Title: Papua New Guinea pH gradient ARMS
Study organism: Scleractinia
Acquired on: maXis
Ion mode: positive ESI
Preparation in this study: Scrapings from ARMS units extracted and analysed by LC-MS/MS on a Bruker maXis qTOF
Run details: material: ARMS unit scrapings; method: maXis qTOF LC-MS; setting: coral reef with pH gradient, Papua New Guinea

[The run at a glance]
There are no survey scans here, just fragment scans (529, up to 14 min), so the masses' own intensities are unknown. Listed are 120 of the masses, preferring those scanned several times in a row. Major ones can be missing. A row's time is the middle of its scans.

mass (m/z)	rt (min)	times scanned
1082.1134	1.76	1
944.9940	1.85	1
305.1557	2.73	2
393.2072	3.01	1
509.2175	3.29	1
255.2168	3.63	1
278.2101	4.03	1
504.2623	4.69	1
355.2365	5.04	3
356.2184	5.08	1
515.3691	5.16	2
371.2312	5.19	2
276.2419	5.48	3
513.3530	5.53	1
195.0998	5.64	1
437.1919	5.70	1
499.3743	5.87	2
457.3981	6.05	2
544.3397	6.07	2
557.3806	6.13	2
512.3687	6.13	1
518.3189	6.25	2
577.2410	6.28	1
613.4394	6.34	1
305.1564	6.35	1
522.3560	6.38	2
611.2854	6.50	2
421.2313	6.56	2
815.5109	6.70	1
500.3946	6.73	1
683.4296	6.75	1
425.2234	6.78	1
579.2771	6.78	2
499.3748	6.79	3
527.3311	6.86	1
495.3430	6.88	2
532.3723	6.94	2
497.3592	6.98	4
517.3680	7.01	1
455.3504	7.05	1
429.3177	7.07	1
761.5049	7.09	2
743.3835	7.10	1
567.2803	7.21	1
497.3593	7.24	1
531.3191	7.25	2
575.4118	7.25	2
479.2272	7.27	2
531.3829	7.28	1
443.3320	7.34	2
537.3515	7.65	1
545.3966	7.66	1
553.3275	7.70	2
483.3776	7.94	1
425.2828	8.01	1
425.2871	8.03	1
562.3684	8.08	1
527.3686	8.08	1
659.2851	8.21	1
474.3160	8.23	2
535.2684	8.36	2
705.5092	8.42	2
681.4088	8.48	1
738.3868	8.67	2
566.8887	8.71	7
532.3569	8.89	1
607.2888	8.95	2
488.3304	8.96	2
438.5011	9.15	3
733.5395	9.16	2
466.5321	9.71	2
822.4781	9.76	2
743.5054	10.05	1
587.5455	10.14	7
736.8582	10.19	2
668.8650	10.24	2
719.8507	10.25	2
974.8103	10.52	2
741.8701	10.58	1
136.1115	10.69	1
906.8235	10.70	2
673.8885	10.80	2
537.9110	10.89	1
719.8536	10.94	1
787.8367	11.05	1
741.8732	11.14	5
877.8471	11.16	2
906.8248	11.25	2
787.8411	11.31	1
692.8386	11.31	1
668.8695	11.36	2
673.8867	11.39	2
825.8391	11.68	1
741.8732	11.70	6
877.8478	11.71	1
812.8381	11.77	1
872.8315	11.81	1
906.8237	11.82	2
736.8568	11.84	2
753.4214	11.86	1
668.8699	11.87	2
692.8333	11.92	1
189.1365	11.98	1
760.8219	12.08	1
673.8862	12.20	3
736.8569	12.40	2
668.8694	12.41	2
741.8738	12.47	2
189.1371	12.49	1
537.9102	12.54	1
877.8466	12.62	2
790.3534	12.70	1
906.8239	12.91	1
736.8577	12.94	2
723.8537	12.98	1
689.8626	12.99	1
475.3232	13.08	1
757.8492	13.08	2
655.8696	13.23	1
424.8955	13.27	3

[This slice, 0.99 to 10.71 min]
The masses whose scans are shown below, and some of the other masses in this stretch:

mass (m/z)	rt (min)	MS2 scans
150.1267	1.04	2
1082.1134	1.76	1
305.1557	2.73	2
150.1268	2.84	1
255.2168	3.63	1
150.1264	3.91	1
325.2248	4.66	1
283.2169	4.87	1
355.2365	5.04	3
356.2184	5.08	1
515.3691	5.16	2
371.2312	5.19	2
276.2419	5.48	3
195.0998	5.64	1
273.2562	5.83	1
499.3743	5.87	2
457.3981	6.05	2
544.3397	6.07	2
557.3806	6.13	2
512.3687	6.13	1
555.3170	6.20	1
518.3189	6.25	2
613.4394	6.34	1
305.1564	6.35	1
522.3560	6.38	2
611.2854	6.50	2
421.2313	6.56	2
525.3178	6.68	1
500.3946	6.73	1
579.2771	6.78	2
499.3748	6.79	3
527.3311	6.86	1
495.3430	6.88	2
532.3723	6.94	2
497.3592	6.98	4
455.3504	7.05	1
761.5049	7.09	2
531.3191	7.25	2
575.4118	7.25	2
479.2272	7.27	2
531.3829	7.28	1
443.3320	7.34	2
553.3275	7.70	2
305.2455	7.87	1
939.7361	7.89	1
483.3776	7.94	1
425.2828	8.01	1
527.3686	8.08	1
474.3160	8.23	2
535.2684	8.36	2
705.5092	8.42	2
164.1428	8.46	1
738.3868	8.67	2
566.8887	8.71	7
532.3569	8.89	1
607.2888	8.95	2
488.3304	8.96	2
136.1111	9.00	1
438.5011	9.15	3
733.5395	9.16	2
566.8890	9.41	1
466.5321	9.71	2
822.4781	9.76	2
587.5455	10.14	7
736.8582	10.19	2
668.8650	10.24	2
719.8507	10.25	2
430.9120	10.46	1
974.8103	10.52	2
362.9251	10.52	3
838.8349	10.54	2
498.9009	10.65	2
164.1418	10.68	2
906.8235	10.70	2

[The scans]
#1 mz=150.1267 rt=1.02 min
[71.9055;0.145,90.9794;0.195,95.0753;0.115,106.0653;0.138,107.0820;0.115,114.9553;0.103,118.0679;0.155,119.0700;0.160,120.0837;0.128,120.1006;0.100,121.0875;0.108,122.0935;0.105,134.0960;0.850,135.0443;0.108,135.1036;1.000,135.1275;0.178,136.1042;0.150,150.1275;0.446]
Ion formula probably C10H16N+. This scan alone may not settle the call.
Fragment ions:
  m/z 150.1275 C10H16N+ precursor
  m/z 134.0960 C9H12N+ loss of CH4
  m/z 106.0653 C7H8N+ loss of C3H8

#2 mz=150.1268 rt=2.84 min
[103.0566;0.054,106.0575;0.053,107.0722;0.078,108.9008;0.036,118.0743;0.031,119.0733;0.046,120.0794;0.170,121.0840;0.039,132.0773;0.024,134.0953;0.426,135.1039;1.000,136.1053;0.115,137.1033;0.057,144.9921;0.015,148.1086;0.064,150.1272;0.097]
The ion is C10H16N+. Class: Pyridines and derivatives.
Fragment ions:
  m/z 150.1272 C10H16N+ precursor
  m/z 134.0953 C9H12N+ loss of CH4
  m/z 120.0794 C8H10N+ loss of C2H6

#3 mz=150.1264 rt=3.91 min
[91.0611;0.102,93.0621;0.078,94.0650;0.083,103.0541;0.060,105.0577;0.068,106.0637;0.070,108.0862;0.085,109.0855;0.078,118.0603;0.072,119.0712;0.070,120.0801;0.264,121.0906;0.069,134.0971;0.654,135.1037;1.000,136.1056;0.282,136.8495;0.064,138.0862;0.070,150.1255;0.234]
The ion is C10H16N+. Class: Pyridines and derivatives.
Fragment ions:
  m/z 150.1255 C10H16N+ precursor
  m/z 134.0971 C9H12N+ loss of CH4
  m/z 120.0801 C8H10N+ loss of C2H6
  m/z 106.0637 C7H8N+ loss of C3H8
  m/z 94.0650 C6H8N+ loss of C4H8

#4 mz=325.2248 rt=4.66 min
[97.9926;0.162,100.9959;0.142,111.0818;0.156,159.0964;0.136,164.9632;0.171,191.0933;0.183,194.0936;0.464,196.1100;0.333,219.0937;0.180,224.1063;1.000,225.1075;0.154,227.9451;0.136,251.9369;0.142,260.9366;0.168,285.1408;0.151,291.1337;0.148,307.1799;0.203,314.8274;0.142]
Ion formula probably C21H29N2O+. This scan alone may not settle the call. Some main peaks are unassigned, so the spectrum may be mixed.

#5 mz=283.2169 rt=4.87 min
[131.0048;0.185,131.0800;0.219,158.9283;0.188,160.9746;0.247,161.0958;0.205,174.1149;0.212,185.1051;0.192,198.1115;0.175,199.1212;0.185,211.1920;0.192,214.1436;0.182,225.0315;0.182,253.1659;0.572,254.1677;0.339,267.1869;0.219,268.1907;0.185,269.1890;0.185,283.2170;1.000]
The ion is C19H27N2+. This scan alone may not settle the call. Some main peaks are unassigned, so the spectrum may be mixed.

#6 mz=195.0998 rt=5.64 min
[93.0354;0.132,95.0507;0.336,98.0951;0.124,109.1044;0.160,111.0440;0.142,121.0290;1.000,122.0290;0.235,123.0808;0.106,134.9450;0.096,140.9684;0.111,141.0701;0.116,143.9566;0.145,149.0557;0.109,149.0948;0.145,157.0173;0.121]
Ion formula probably C11H15O3+.
Fragment ions:
  m/z 149.0948 C10H13O+ loss of CH2O2
  m/z 141.0701 C11H9+ loss of 3 H2O
  m/z 123.0808 C8H11O+ loss of C3H4O2
  m/z 121.0290 C7H5O2+ loss of C4H10O
  m/z 111.0440 C6H7O2+ loss of C5H8O
  m/z 95.0507 C6H7O+ loss of C5H8O2

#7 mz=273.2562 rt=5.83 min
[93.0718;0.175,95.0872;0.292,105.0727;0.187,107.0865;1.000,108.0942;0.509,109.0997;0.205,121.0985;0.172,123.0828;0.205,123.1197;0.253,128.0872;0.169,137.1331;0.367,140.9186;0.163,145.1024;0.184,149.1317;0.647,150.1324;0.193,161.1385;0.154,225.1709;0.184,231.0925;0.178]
Ion formula probably C20H33+.
Fragment ions:
  m/z 149.1317 C11H17+ loss of C9H16
  m/z 145.1024 C11H13+ loss of C9H20
  m/z 137.1331 C10H17+ loss of C10H16
  m/z 107.0865 C8H11+ loss of C12H22
  m/z 95.0872 C7H11+ loss of C13H22

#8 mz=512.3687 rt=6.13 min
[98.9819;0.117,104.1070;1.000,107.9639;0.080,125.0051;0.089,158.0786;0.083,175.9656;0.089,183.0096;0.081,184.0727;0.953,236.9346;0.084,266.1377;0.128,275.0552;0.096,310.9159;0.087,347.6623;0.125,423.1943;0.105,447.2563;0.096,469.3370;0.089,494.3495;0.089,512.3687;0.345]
Likely formula C25H54NO7P ([M+H]+, ion C25H55NO7P+). Class: Glycerophospholipids. This scan alone may not settle the call.
Fragment ions:
  m/z 512.3687 C25H55NO7P+ precursor
  m/z 184.0727 C5H15NO4P+
  m/z 104.1070 C5H14NO+
Ranked candidates for C25H54NO7P [M+H]+:
  1-O-(2-methoxyhexadecyl)-glycerol-3-phosphocholine, CCCCCCCCCCCCCCC(COCC(O)COP(=O)([O-])OCC[N+](C)(C)C)OC 38%
  none of these 62%

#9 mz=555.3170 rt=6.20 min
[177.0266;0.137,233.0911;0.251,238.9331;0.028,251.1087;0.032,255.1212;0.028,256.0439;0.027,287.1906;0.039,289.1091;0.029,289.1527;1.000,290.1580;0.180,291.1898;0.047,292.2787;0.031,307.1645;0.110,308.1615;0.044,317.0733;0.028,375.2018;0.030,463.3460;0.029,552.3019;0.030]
The ion is C24H54NaO8P2+. Class: Organic phosphoric acids and derivatives.
Fragment ions:
  m/z 177.0266 C4H11NaO4P+

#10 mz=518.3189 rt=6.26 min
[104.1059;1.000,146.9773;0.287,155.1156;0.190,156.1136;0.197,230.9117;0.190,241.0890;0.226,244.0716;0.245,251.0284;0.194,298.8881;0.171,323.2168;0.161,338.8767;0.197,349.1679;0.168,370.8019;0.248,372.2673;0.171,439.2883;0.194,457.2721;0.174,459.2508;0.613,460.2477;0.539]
Ion formula probably C24H50NNaO7P+. This scan alone may not settle the call.

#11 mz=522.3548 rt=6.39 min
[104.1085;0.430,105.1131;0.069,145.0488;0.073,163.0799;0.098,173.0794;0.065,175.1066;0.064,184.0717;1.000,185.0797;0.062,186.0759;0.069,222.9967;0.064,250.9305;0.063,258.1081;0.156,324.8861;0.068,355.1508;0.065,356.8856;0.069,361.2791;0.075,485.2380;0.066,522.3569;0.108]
The ion is C26H53NO7P+. Class: Glycerophospholipids.
Fragment ions:
  m/z 522.3569 C26H53NO7P+ precursor
  m/z 258.1081 C8H21NO6P+
  m/z 185.0797 C9H13O4+
  m/z 184.0717 C5H15NO4P+
  m/z 173.0794 C8H13O4+
  m/z 145.0488 C6H9O4+
  m/z 104.1085 C5H14NO+

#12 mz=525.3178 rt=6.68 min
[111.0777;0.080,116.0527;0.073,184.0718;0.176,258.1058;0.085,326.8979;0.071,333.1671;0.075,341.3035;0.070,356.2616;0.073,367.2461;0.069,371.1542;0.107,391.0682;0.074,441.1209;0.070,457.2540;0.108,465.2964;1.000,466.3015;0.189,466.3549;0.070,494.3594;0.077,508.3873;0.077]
Ion formula probably C30H46NaO6+.
Fragment ions:
  m/z 465.2964 C28H42NaO4+ loss of C2H4O2
  m/z 457.2540 C25H38NaO6+ loss of C5H8
  m/z 341.3035 C21H41O3+ loss of C9H5NaO3
  m/z 111.0777 C5H12NaO+

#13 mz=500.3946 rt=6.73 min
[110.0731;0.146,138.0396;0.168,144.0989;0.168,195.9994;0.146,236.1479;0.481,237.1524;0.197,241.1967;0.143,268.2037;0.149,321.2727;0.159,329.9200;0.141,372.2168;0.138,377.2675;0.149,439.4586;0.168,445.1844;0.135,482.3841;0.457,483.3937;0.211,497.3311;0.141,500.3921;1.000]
Ion formula probably C28H54NO6+.

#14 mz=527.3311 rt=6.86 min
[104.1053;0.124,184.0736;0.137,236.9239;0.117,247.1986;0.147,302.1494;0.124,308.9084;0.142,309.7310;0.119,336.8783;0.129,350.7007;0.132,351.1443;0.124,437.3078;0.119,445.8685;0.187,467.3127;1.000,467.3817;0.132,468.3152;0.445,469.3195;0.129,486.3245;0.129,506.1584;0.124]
Ion formula probably C30H48NaO6+. This scan alone may not settle the call.

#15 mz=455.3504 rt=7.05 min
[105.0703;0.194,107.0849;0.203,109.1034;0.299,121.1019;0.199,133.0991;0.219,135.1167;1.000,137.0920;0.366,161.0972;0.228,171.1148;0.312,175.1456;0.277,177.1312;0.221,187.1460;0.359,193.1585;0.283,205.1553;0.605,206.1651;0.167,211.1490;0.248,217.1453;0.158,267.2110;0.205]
Ion formula probably C30H47O3+.
Fragment ions:
  m/z 267.2110 C20H27+ loss of C10H20O3
  m/z 211.1490 C16H19+
  m/z 193.1585 C13H21O+
  m/z 187.1460 C14H19+
  m/z 175.1456 C13H19+
  m/z 171.1148 C13H15+
  m/z 161.0972 C11H13O+
  m/z 135.1167 C10H15+
  m/z 133.0991 C10H13+
  m/z 121.1019 C9H13+
  m/z 107.0849 C8H11+
  m/z 105.0703 C8H9+

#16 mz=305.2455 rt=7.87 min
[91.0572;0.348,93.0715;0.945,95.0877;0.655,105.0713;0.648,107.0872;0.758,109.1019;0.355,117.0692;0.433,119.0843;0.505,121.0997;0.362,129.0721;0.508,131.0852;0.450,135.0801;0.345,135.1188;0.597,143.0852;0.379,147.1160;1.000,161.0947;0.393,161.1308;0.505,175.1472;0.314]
The ion is C20H33O2+.
Fragment ions:
  m/z 175.1472 C13H19+ loss of C7H14O2
  m/z 161.1308 C12H17+ loss of C8H16O2
  m/z 161.0947 C11H13O+ loss of C9H20O
  m/z 147.1160 C11H15+ loss of C9H18O2
  m/z 143.0852 C11H11+
  m/z 135.0801 C9H11O+ loss of C11H22O
  m/z 131.0852 C10H11+ loss of C10H22O2
  m/z 121.0997 C9H13+ loss of C11H20O2
  m/z 119.0843 C9H11+ loss of C11H22O2
  m/z 117.0692 C9H9+ loss of C11H24O2
  m/z 109.1019 C8H13+ loss of C12H20O2
  m/z 105.0713 C8H9+

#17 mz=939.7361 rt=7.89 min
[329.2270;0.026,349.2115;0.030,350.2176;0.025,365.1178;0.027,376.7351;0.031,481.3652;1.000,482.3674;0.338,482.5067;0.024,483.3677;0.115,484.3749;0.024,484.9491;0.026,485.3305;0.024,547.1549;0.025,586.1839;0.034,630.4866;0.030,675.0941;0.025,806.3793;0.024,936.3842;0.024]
Ion formula probably C60H100NaO6+.

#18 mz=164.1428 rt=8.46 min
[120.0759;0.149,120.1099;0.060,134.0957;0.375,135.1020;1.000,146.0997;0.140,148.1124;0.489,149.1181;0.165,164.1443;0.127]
Likely formula C11H17N ([M+H]+, ion C11H18N+).
Fragment ions:
  m/z 164.1443 C11H18N+ precursor
  m/z 148.1124 C10H14N+ loss of CH4
  m/z 134.0957 C9H12N+ loss of C2H6

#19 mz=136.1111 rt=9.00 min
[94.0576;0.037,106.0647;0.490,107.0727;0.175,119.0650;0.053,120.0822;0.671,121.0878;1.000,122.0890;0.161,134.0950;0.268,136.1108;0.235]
The ion is C9H14N+.
Fragment ions:
  m/z 136.1108 C9H14N+ precursor
  m/z 120.0822 C8H10N+ loss of CH4
  m/z 106.0647 C7H8N+ loss of C2H6

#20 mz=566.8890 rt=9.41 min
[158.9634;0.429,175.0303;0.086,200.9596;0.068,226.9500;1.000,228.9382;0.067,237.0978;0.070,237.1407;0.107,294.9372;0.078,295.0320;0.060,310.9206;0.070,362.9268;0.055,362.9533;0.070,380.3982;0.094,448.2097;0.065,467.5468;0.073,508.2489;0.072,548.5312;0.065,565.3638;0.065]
Reads as salt cluster ion.

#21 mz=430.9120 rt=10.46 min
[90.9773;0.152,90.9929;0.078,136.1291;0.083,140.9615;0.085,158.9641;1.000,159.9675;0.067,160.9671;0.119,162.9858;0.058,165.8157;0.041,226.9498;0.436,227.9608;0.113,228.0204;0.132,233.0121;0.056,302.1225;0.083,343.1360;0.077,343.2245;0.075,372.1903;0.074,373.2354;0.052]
Reads as salt cluster ion. This scan alone may not settle the call.

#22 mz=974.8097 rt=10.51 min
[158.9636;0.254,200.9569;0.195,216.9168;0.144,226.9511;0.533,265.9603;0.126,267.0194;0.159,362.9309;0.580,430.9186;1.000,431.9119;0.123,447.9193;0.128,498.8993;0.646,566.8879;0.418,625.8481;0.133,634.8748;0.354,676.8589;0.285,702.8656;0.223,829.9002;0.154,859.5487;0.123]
Ion formula probably C63H108NO6+. This scan alone may not settle the call. Some main peaks are unassigned, so the spectrum may be mixed.

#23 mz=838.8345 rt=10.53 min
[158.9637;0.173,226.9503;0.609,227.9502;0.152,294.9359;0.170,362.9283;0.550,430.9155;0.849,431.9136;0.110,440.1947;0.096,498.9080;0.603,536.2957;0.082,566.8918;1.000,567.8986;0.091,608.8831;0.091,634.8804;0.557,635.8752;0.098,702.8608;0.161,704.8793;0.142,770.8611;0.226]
Reads as salt cluster ion.

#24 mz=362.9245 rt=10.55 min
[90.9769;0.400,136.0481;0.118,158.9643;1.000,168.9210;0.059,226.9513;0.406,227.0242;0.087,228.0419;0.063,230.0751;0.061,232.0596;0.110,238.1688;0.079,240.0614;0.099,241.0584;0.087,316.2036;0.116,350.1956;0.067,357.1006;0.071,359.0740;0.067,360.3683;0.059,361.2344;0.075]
Reads as salt cluster ion.

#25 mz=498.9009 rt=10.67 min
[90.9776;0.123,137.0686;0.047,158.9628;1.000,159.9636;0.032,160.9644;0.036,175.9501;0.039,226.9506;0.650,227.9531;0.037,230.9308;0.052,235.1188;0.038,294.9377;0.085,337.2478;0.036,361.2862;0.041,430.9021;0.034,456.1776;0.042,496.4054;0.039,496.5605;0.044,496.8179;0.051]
Reads as salt cluster ion.

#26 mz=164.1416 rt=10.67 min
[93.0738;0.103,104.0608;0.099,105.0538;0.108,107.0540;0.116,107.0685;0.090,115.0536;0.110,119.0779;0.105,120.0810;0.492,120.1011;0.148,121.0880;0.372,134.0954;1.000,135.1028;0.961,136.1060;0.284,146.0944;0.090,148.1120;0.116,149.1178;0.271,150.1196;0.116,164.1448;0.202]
Likely formula C11H17N ([M+H]+, ion C11H18N+).
Fragment ions:
  m/z 164.1448 C11H18N+ precursor
  m/z 148.1120 C10H14N+ loss of CH4
  m/z 134.0954 C9H12N+ loss of C2H6
  m/z 120.0810 C8H10N+ loss of C3H8

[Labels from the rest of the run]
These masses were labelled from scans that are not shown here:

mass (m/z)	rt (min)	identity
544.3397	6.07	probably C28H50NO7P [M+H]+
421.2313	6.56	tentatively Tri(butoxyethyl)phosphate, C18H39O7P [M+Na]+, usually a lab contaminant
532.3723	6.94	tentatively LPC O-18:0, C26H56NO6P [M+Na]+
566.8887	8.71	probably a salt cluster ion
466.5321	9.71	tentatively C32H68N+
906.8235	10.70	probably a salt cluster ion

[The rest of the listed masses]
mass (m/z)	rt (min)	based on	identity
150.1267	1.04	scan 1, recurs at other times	tentatively C10H16N+ (perhaps background, or a peak's tail)
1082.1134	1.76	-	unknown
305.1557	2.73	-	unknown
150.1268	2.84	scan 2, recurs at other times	C10H16N+ (perhaps background, or a peak's tail)
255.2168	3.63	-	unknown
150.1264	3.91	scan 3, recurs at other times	C10H16N+ (perhaps background, or a peak's tail)
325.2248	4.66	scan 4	tentatively C21H29N2O+ (the spectrum may be mixed)
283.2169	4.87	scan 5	probably C19H27N2+ (the spectrum may be mixed)
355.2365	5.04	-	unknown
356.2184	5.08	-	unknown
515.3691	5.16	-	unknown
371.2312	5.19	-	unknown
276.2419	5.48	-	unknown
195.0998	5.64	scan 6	tentatively C11H15O3+
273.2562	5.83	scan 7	tentatively C20H33+
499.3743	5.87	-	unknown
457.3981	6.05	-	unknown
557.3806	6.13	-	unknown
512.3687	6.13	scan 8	probably C25H54NO7P [M+H]+
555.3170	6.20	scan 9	C24H54NaO8P2+
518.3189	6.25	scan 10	tentatively C24H50NNaO7P+
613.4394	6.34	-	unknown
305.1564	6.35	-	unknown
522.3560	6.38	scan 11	C26H53NO7P+
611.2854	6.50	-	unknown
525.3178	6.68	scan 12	tentatively C30H46NaO6+
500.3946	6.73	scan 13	tentatively C28H54NO6+
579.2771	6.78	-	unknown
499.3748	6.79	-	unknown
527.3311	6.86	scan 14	tentatively C30H48NaO6+
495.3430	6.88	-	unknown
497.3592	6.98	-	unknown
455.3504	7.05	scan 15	tentatively C30H47O3+
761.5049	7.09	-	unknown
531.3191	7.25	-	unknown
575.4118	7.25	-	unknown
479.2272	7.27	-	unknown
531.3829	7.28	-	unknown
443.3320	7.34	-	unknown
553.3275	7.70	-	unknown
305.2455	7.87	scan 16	C20H33O2+
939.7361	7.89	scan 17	tentatively C60H100NaO6+
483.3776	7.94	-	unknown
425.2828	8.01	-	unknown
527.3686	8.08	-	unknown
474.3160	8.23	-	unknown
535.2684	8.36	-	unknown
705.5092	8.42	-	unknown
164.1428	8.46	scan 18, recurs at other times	probably C11H17N [M+H]+ (perhaps background, or a peak's tail)
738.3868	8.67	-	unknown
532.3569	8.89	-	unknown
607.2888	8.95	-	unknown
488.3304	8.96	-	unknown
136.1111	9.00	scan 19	C9H14N+
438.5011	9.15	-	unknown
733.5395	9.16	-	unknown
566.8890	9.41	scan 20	probably a salt cluster ion
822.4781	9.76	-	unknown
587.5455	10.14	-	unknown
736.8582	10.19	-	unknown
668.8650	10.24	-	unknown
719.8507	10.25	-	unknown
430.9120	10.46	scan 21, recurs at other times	probably a salt cluster ion (perhaps background, or a peak's tail)
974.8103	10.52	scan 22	tentatively C63H108NO6+ (the spectrum may be mixed)
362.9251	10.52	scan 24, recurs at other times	probably a salt cluster ion (perhaps background, or a peak's tail)
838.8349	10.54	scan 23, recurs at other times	probably a salt cluster ion (perhaps background, or a peak's tail)
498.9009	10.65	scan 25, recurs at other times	probably a salt cluster ion (perhaps background, or a peak's tail)
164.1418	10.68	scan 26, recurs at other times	probably C11H17N [M+H]+ (perhaps background, or a peak's tail)